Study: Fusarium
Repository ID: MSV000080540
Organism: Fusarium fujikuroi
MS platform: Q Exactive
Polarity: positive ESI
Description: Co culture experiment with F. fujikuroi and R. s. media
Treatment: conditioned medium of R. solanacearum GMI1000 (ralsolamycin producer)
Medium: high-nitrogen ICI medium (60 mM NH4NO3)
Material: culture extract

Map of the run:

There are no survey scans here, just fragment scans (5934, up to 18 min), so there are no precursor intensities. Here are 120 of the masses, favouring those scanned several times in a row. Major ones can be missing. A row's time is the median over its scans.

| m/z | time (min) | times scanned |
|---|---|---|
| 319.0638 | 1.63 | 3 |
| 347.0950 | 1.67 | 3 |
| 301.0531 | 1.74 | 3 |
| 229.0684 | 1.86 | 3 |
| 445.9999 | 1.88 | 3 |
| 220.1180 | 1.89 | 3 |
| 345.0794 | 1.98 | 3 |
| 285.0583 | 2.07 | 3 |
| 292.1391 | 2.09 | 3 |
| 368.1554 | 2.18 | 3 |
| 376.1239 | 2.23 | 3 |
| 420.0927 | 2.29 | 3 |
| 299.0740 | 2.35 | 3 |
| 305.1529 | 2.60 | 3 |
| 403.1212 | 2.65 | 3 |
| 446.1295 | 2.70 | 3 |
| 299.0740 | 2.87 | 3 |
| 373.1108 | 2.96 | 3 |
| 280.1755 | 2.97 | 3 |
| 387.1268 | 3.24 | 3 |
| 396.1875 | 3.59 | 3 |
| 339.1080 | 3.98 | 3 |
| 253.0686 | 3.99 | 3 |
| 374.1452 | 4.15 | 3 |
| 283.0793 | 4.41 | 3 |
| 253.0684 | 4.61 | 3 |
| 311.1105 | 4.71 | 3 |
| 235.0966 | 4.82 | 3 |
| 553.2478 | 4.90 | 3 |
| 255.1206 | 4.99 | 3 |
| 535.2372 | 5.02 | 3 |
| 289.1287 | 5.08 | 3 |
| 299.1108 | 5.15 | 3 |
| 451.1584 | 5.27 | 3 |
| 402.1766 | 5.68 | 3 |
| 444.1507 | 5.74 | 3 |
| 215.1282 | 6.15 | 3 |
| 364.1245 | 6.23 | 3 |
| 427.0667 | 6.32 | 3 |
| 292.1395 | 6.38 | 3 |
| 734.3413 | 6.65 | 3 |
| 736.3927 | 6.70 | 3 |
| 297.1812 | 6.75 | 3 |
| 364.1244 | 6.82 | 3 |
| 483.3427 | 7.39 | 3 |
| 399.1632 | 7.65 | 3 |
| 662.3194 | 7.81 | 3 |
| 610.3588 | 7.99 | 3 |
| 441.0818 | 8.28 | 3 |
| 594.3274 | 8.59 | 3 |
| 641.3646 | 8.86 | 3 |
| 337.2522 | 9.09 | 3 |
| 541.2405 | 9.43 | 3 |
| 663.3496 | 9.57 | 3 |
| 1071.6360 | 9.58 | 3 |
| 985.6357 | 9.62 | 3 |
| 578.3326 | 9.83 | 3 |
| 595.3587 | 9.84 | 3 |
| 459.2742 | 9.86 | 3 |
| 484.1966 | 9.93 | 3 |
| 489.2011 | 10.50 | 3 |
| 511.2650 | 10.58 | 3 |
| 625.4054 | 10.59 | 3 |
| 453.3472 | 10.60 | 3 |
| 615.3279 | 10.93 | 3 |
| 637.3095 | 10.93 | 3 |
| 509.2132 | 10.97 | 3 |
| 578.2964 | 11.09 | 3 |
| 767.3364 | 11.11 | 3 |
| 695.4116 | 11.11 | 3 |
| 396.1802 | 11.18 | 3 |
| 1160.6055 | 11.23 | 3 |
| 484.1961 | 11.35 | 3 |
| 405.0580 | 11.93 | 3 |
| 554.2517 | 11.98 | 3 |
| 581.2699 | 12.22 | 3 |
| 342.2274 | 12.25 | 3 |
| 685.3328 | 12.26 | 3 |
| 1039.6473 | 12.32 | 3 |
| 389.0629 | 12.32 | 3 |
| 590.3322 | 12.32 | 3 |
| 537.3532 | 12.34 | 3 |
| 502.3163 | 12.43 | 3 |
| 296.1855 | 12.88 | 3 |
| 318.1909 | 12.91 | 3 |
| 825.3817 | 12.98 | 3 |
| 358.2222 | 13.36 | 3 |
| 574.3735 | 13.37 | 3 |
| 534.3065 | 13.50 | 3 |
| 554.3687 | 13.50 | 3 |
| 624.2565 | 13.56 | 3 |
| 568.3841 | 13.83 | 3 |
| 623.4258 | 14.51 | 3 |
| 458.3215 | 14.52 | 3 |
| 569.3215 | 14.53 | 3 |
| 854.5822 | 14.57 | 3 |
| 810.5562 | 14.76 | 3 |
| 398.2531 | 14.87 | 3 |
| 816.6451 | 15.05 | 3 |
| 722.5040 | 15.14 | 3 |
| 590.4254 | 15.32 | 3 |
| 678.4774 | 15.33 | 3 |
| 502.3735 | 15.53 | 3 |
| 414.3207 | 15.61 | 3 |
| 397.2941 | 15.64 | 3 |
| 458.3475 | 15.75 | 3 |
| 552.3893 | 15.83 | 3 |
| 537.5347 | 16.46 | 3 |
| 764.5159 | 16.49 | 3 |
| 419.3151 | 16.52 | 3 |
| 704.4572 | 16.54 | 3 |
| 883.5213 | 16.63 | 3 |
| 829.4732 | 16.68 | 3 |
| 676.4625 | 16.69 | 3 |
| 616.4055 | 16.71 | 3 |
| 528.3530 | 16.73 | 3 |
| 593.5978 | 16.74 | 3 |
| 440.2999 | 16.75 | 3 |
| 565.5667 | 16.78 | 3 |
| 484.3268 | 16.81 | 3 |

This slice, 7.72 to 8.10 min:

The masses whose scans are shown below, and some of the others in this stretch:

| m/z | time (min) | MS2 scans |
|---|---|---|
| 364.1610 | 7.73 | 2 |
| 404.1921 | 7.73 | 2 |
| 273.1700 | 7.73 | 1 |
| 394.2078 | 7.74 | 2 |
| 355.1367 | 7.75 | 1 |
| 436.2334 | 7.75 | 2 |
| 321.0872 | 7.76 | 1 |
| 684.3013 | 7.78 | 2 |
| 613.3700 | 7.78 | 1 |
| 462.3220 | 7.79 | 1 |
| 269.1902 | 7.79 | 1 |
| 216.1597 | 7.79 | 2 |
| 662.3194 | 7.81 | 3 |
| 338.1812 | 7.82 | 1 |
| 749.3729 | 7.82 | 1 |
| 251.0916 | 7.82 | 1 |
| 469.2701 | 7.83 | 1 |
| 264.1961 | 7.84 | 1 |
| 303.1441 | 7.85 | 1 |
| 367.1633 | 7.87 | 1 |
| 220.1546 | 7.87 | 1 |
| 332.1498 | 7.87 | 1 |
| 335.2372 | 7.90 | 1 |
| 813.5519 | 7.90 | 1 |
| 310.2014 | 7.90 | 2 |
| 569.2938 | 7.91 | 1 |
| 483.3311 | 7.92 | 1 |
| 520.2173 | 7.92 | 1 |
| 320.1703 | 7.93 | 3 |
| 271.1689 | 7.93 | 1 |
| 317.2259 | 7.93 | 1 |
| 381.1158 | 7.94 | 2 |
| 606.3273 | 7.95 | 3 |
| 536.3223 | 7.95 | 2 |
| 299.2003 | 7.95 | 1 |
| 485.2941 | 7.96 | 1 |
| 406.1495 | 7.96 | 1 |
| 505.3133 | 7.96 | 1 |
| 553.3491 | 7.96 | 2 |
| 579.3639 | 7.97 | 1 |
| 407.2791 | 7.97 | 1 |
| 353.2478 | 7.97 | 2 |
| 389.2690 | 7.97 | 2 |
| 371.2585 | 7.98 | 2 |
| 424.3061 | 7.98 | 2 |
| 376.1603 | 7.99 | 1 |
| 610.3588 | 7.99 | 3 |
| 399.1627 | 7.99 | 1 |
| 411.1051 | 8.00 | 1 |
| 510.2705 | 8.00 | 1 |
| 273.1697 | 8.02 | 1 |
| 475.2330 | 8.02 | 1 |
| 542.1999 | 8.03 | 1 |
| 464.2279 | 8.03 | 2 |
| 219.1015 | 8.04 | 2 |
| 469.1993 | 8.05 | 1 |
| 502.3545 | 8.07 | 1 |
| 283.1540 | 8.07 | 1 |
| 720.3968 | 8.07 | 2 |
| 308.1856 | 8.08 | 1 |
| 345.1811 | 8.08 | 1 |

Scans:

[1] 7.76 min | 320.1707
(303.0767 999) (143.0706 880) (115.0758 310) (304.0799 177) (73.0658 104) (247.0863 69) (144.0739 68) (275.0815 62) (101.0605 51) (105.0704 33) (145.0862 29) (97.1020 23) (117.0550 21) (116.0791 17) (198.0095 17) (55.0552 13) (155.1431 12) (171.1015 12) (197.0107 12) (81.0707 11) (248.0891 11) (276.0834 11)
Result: C14H26NO7+; most likely C14H22O7 as [M+NH4]+. No structure assigned. This scan alone may not settle the call.
Assigned peaks:
73.0658: C4H9O+
101.0605: C5H9O2+
115.0758: C6H11O2+

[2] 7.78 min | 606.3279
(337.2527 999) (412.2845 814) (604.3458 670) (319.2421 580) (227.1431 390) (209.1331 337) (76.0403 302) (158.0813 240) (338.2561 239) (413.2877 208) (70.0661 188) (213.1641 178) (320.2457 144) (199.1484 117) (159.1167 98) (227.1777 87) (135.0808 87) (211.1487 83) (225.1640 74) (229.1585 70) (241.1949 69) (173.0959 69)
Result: Tentative composition C32H48NO10+.
Assigned peaks:
70.0661: C4H8N+
76.0403: C2H6NO2+
135.0808: C9H11O+
158.0813: C7H12NO3+
159.1167: C12H15+
173.0959: C12H13O+
199.1484: C15H19+
209.1331: C16H17+
211.1487: C16H19+
213.1641: C16H21+
225.1640: C17H21+
227.1431: C16H19O+
229.1585: C16H21O+
241.1949: C18H25+
319.2421: C24H31+
337.2527: C24H33O+
412.2845: C26H38NO3+ (C6H10O7 lost)

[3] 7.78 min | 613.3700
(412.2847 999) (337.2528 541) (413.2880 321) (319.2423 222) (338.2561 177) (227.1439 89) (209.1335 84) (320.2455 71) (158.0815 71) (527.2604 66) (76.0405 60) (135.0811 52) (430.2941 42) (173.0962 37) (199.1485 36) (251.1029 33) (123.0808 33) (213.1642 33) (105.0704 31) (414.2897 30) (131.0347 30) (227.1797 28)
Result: Low-mass fragments fit 158.0815 C7H12NO3+, 135.0811 C9H11O+. Formula: undetermined. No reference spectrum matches.

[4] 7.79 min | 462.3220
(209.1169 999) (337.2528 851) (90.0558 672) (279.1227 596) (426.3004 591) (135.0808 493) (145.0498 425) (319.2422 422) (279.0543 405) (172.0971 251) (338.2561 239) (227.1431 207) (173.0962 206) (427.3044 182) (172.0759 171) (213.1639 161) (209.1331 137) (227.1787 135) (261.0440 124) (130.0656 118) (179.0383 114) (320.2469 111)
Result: The ion is C27H44NO5+. Likely class: Steroids and steroid derivatives.
Assigned peaks:
90.0558: C3H8NO2+
130.0656: C9H8N+
135.0808: C9H11O+
145.0498: C6H9O4+
172.0759: C11H10NO+
172.0971: C8H14NO3+
173.0962: C12H13O+
209.1331: C16H17+
213.1639: C16H21+
227.1431: C16H19O+
279.1227: C15H19O5+ (C12H25N lost)
319.2422: C24H31+
337.2528: C24H33O+
426.3004: C27H40NO3+ (2 H2O lost)

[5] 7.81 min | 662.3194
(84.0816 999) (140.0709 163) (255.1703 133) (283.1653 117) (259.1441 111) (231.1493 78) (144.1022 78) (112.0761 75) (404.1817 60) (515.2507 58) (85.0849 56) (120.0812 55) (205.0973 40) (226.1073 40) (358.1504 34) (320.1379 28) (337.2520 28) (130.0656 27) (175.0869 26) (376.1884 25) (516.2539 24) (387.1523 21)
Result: Tentative composition C35H44N5O8+.
Assigned peaks:
84.0816: C5H10N+
112.0761: C6H10NO+
120.0812: C8H10N+
140.0709: C7H10NO2+
144.1022: C7H14NO2+
205.0973: C11H13N2O2+
231.1493: C14H19N2O+
255.1703: C13H23N2O3+
259.1441: C15H19N2O2+
283.1653: C14H23N2O4+
404.1817: C20H26N3O6+
515.2507: C26H35N4O7+ (C9H9NO lost)

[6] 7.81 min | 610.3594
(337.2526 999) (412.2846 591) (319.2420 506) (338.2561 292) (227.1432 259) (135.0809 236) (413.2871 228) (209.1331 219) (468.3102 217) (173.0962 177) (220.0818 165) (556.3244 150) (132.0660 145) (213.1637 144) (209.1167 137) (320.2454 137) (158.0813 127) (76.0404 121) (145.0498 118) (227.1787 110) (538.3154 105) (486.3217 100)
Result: Low-mass fragments fit 135.0809 C9H11O+, 132.0660 C5H10NO3+. Formula: undetermined. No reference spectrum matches.

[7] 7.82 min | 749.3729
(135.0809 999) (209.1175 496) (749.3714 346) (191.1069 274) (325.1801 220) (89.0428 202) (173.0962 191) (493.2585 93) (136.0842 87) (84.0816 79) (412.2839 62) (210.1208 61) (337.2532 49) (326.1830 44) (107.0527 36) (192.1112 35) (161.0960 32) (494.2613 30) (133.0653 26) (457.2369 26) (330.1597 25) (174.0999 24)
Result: Low-mass fragments fit 135.0809 C9H11O+, 84.0816 C5H10N+. Formula: undetermined. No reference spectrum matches.

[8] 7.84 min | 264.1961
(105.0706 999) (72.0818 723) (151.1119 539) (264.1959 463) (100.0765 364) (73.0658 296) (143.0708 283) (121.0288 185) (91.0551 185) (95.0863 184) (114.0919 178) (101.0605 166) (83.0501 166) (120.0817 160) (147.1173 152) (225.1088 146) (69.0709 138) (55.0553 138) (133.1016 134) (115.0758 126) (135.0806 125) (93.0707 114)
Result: Low-mass fragments fit 147.1173 C11H15+, 133.1016 C10H13+, 120.0817 C8H10N+, 115.0758 C6H11O2+, 114.0919 C6H12NO+, 105.0706 C8H9+, 101.0605 C5H9O2+, 100.0765 C5H10NO+, 95.0863 C7H11+, 93.0707 C7H9+, 91.0551 C7H7+, 83.0501 C5H7O+. Possible markers: 120.0817 (phenylalanine immonium), 91.0551 (benzyl or tropylium). Formula: undetermined. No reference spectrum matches.

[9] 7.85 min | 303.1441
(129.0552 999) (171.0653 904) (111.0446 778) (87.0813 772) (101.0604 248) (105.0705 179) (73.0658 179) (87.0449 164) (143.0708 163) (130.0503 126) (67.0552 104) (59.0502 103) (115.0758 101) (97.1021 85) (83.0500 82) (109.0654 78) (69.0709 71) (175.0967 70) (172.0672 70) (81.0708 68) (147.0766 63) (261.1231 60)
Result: C14H23O7+; most likely C14H22O7 as [M+H]+. No structure assigned. Another ion of the same compound would help confirm this.
Assigned peaks:
59.0502: C3H7O+
67.0552: C5H7+
69.0709: C5H9+
73.0658: C4H9O+
81.0708: C6H9+
83.0500: C5H7O+
87.0449: C4H7O2+
87.0813: C5H11O+
97.1021: C7H13+
101.0604: C5H9O2+
105.0705: C8H9+ (C6H14O7 lost)
109.0654: C7H9O+ (C7H14O6 lost)
111.0446: C6H7O2+ (C8H16O5 lost)
115.0758: C6H11O2+ (C8H12O5 lost)
129.0552: C6H9O3+ (C8H14O4 lost)
171.0653: C8H11O4+ (C6H12O3 lost)
175.0967: C8H15O4+ (C6H8O3 lost)

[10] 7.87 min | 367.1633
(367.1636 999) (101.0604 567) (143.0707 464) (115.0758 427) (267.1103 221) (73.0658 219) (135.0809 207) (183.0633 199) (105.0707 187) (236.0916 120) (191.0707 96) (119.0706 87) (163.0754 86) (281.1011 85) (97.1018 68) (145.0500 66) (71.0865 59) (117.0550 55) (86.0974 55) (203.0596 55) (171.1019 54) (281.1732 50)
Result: Low-mass fragments fit 145.0500 C6H9O4+, 135.0809 C9H11O+, 119.0706 C5H11O3+, 117.0550 C5H9O3+, 115.0758 C6H11O2+, 105.0707 C8H9+, 101.0604 C5H9O2+, 97.1018 C7H13+, 86.0974 C5H12N+. Formula: undetermined. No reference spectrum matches.

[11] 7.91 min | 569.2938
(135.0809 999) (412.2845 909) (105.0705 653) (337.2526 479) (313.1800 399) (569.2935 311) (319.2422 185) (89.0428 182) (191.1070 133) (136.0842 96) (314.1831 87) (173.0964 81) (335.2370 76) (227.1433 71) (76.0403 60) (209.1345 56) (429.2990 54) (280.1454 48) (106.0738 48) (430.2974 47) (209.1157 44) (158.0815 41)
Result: Low-mass fragments fit 135.0809 C9H11O+, 105.0705 C8H9+, 76.0403 C2H6NO2+. Formula: undetermined. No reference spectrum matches.

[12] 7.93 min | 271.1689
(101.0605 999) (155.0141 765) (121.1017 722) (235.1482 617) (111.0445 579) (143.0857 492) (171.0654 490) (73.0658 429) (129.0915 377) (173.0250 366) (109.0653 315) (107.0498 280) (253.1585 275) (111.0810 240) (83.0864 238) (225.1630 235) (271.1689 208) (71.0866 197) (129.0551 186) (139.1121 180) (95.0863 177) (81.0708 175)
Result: C18H23O2+; most likely C18H22O2 as [M+H]+. No structure assigned.
Assigned peaks:
71.0866: C5H11+
73.0658: C4H9O+ (C14H14O lost)
81.0708: C6H9+ (C12H14O2 lost)
83.0864: C6H11+ (C12H12O2 lost)
95.0863: C7H11+ (C11H12O2 lost)
101.0605: C5H9O2+ (C13H14 lost)
107.0498: C7H7O+ (C11H16O lost)
109.0653: C7H9O+ (C11H14O lost)
111.0445: C6H7O2+ (C12H16 lost)
111.0810: C7H11O+ (C11H12O lost)
121.1017: C9H13+ (C9H10O2 lost)
129.0915: C7H13O2+ (C11H10 lost)
139.1121: C9H15O+ (C9H8O lost)
143.0857: C11H11+ (C7H12O2 lost)
235.1482: C18H19+ (2 H2O lost)
253.1585: C18H21O+ (H2O lost)
271.1689: C18H23O2+ (precursor)

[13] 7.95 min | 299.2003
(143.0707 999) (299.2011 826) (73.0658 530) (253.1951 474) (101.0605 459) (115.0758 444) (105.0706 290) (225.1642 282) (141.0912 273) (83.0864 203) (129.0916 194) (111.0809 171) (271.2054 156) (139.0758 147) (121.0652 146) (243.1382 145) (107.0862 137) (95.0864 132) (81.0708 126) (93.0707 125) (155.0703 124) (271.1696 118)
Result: Tentative composition C20H27O2+.
Assigned peaks:
73.0658: C4H9O+
81.0708: C6H9+
83.0864: C6H11+
93.0707: C7H9+
95.0864: C7H11+
101.0605: C5H9O2+ (C15H18 lost)
105.0706: C8H9+ (C12H18O2 lost)
107.0862: C8H11+ (C12H16O2 lost)
111.0809: C7H11O+ (C13H16O lost)
115.0758: C6H11O2+ (C14H16 lost)
121.0652: C8H9O+ (C12H18O lost)
129.0916: C7H13O2+ (C13H14 lost)
139.0758: C8H11O2+ (C12H16 lost)
141.0912: C8H13O2+ (C12H14 lost)
225.1642: C17H21+ (C3H6O2 lost)
243.1382: C16H19O2+ (C4H8 lost)
253.1951: C19H25+ (CH2O2 lost)
271.1696: C18H23O2+ (C2H4 lost)
271.2054: C19H27O+ (CO lost)
299.2011: C20H27O2+ (precursor)

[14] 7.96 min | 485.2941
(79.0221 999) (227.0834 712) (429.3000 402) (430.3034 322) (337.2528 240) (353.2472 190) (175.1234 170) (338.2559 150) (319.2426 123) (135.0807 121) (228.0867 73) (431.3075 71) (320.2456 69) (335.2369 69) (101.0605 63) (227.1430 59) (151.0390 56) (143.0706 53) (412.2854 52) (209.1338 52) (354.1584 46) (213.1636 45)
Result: Low-mass fragments fit 135.0807 C9H11O+, 101.0605 C5H9O2+. Formula: undetermined. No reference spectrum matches.

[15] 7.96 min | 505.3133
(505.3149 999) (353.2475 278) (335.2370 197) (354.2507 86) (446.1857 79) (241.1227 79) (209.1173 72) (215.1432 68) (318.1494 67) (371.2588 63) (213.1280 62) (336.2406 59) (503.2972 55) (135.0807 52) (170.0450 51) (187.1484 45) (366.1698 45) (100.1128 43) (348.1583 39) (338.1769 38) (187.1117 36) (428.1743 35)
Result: Low-mass fragments fit 135.0807 C9H11O+, 100.1128 C6H14N+. Formula: undetermined. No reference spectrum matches.

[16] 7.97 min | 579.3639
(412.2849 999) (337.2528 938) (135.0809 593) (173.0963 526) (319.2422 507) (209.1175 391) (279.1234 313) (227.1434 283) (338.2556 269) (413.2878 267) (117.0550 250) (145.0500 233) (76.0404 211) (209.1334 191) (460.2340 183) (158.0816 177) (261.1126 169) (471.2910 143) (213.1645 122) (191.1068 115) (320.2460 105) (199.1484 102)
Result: [M+H]+ of C31H50N2O8; probably CC(CCC(=O)NCC(=O)O)C1CCC2C3C(O)CC4CC(O)CCC4(C)C3CC(N3CC(O)CC3C(=O)O)C12C or a near isomer.
Assigned peaks:
76.0404: C2H6NO2+
117.0550: C5H9O3+
135.0809: C9H11O+
145.0500: C6H9O4+
158.0816: C7H12NO3+
173.0963: C12H13O+
191.1068: C12H15O2+
199.1484: C15H19+
209.1175: C12H17O3+
209.1334: C16H17+
213.1645: C16H21+
227.1434: C16H19O+
261.1126: C15H17O4+
279.1234: C15H19O5+
337.2528: C24H33O+
412.2849: C26H38NO3+ (C5H13NO5 lost)
Possible structures for C31H50N2O8 [M+H]+ (probability):
13% CC(CCC(=O)NCC(=O)O)C1CCC2C3C(O)CC4CC(O)CCC4(C)C3CC(N3CC(O)CC3C(=O)O)C12C
87% something else

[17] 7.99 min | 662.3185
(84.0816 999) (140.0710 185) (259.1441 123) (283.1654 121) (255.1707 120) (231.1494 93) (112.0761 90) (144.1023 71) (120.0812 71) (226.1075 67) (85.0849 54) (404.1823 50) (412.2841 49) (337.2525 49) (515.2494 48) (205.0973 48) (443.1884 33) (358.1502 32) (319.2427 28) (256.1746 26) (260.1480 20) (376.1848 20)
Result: Tentative composition C35H44N5O8+. Likely class: Carboxylic acids and derivatives.
Assigned peaks:
84.0816: C5H10N+
112.0761: C6H10NO+
120.0812: C8H10N+
140.0710: C7H10NO2+
144.1023: C7H14NO2+
205.0973: C11H13N2O2+
226.1075: C11H16NO4+
231.1494: C14H19N2O+
255.1707: C13H23N2O3+
259.1441: C15H19N2O2+
283.1654: C14H23N2O4+
404.1823: C20H26N3O6+

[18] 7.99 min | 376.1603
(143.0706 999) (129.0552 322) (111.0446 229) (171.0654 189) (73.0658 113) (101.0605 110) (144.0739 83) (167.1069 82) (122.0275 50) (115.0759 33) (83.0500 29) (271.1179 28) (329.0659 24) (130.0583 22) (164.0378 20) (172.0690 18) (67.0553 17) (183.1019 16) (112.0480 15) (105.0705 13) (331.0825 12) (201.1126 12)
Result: Candidate ion formulas, none certain: C16H26NO9+, score 0.84. If right, neutral C16H22O9, [M+NH4]+. Assuming C16H26NO9+: fragment formulas: 171.0654 C8H11O4+, 167.1069 C10H15O2+, 129.0552 C6H9O3+, 111.0446 C6H7O2+, 101.0605 C5H9O2+, 73.0658 C4H9O+. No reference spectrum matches.

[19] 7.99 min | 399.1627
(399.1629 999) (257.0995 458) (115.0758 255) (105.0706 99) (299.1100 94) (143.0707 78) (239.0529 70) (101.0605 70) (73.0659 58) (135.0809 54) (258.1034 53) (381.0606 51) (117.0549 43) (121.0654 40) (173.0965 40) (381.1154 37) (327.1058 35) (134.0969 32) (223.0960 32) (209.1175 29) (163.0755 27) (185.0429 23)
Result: Low-mass fragments fit 135.0809 C9H11O+, 134.0969 C9H12N+, 121.0654 C8H9O+, 117.0549 C5H9O3+, 115.0758 C6H11O2+, 105.0706 C8H9+, 101.0605 C5H9O2+. Candidate ion formulas, none certain: C17H28NaO9+, score 0.18. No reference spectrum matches.

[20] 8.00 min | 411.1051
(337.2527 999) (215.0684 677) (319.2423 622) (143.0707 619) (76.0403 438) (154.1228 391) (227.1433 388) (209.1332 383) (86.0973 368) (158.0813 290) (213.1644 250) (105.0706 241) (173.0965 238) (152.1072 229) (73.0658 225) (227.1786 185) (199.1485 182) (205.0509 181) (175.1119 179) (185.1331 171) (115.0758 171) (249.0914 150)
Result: Low-mass fragments fit 115.0758 C6H11O2+, 105.0706 C8H9+, 86.0973 C5H12N+. Possible markers: 86.0973 (leucine or isoleucine immonium). Formula: undetermined. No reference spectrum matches.

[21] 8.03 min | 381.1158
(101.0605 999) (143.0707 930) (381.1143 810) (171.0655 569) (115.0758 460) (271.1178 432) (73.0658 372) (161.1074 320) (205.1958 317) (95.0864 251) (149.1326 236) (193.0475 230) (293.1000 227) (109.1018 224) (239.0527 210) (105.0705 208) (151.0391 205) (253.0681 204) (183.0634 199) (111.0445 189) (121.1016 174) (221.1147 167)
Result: Low-mass fragments fit 161.1074 C10H13N2+, 149.1326 C11H17+, 121.1016 C9H13+, 115.0758 C6H11O2+, 111.0445 C6H7O2+, 109.1018 C8H13+, 105.0705 C8H9+, 101.0605 C5H9O2+, 95.0864 C7H11+. Candidate ion formulas, none certain: C16H22NaO9+, score 0.12. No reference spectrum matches.

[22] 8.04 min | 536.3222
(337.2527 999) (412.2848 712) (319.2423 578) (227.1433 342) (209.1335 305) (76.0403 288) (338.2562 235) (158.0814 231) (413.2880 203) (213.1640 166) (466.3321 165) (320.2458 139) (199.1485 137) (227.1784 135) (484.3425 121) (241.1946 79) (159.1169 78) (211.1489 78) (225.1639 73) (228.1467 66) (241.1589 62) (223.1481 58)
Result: Low-mass fragments fit 159.1169 C12H15+, 158.0814 C7H12NO3+. Formula: undetermined. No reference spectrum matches.

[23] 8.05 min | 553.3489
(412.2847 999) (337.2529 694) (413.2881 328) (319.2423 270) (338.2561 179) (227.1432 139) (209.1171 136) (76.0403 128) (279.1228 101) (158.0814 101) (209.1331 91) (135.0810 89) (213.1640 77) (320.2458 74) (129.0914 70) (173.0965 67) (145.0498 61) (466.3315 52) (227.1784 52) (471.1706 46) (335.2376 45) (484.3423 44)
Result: Tentative composition C29H49N2O8+.
Assigned peaks:
76.0403: C2H6NO2+
129.0914: C7H13O2+
135.0810: C9H11O+
145.0498: C6H9O4+
158.0814: C7H12NO3+
173.0965: C12H13O+
209.1171: C12H17O3+
209.1331: C16H17+
213.1640: C16H21+
227.1432: C16H19O+
279.1228: C15H19O5+
412.2847: C26H38NO3+

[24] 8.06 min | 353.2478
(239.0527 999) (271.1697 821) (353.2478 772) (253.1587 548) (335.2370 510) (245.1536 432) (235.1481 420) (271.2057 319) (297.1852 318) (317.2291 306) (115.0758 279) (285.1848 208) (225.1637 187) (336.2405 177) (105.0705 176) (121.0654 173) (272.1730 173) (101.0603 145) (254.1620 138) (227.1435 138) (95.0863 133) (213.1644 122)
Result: Tentative composition C24H33O2+. This scan alone may not settle the call.
Assigned peaks:
95.0863: C7H11+
101.0603: C5H9O2+
105.0705: C8H9+
115.0758: C6H11O2+
121.0654: C8H9O+
213.1644: C16H21+ (C8H12O2 lost)
225.1637: C17H21+ (C7H12O2 lost)
227.1435: C16H19O+ (C8H14O lost)
235.1481: C18H19+ (C6H14O2 lost)
245.1536: C16H21O2+ (C8H12 lost)
253.1587: C18H21O+ (C6H12O lost)
271.1697: C18H23O2+ (C6H10 lost)
271.2057: C19H27O+ (C5H6O lost)
285.1848: C19H25O2+ (C5H8 lost)
297.1852: C20H25O2+ (C4H8 lost)
335.2370: C24H31O+ (H2O lost)
353.2478: C24H33O2+ (precursor)

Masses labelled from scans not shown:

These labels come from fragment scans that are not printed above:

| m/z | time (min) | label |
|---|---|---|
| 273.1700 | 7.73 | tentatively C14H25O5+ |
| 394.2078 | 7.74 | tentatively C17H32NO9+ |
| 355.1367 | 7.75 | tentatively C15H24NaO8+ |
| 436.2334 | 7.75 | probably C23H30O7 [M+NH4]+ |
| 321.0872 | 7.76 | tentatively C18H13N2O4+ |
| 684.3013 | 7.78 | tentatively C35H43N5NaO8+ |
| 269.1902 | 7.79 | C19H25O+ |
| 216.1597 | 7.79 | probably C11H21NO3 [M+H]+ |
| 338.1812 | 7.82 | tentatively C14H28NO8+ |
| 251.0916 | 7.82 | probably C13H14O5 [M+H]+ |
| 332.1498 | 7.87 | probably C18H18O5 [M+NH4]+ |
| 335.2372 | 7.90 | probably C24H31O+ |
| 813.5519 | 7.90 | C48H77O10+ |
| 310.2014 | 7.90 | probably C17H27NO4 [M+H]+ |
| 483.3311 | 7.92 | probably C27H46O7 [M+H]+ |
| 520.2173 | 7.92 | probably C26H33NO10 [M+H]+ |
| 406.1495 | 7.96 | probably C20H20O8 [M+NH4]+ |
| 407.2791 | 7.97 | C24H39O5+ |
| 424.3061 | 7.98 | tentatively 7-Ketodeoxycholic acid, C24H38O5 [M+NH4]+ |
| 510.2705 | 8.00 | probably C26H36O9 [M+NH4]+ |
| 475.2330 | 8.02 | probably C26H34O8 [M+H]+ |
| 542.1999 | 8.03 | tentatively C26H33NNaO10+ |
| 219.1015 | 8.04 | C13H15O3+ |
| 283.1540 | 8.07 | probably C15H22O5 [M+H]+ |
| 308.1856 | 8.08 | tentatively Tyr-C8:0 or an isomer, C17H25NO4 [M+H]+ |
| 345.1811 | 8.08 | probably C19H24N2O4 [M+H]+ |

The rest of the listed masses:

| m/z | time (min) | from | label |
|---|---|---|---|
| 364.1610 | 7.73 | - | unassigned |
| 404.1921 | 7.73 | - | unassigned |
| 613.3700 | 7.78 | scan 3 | unassigned |
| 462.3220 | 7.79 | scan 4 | C27H44NO5+ |
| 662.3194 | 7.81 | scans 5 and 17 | tentatively C35H44N5O8+ |
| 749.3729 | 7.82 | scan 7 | unassigned |
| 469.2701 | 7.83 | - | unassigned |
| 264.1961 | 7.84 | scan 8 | unassigned |
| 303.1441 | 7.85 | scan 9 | probably C14H22O7 [M+H]+ |
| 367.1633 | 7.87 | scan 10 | unassigned |
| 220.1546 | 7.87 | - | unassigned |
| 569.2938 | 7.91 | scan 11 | unassigned |
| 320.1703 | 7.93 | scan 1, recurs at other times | probably C14H22O7 [M+NH4]+ (perhaps background, or a peak's tail) |
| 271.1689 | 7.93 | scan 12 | probably C18H22O2 [M+H]+ |
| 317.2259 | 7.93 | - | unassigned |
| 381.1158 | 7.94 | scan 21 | unassigned |
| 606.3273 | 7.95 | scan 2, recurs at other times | tentatively C32H48NO10+ (perhaps background, or a peak's tail) |
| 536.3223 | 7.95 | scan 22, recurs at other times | unassigned (perhaps background, or a peak's tail) |
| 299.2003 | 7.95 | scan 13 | tentatively C20H27O2+ |
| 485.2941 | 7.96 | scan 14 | unassigned |
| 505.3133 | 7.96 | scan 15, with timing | probably [M+Na]+ of the molecule that gives 483.3311 (C27H46O7) |
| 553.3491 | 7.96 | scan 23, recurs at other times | tentatively C29H49N2O8+ (perhaps background, or a peak's tail) |
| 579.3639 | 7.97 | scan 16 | likely CC(CCC(=O)NCC(=O)O)C1CCC2C3C(O)CC4CC(O)CCC4(C)C3CC(N3CC(O)CC3C(=O)O)C12C or an isomer, C31H50N2O8 [M+H]+ |
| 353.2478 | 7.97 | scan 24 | tentatively C24H33O2+ |
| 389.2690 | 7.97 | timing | probably [M+H-H2O]+ of the molecule that gives 424.3061 (tentatively 7-Ketodeoxycholic acid) |
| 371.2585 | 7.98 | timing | probably [M+H-2H2O]+ of the molecule that gives 424.3061 (tentatively 7-Ketodeoxycholic acid) |
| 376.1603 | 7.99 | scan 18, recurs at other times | unassigned (perhaps background, or a peak's tail) |
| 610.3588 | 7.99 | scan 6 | unassigned |
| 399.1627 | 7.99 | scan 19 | unassigned |
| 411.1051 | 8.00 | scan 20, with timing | probably [M+Na]+ of the molecule that gives 406.1495 (C20H20O8) |
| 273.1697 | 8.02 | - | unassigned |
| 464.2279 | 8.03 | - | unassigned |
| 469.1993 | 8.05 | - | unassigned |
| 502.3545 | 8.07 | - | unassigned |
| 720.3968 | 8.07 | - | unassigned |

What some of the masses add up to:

- At 7.92 min, 2 masses probably come from one molecule, C27H46O7: 483.3311 [M+H]+ and 505.3133 [M+Na]+.
- At 7.96 min, 2 masses probably come from one molecule, C20H20O8: 406.1495 [M+NH4]+ and 411.1051 [M+Na]+.
- At 7.98 min, 3 masses probably come from one molecule, tentatively 7-Ketodeoxycholic acid (C24H38O5): 424.3061 [M+NH4]+, 389.2690 [M+H-H2O]+ and 371.2585 [M+H-2H2O]+.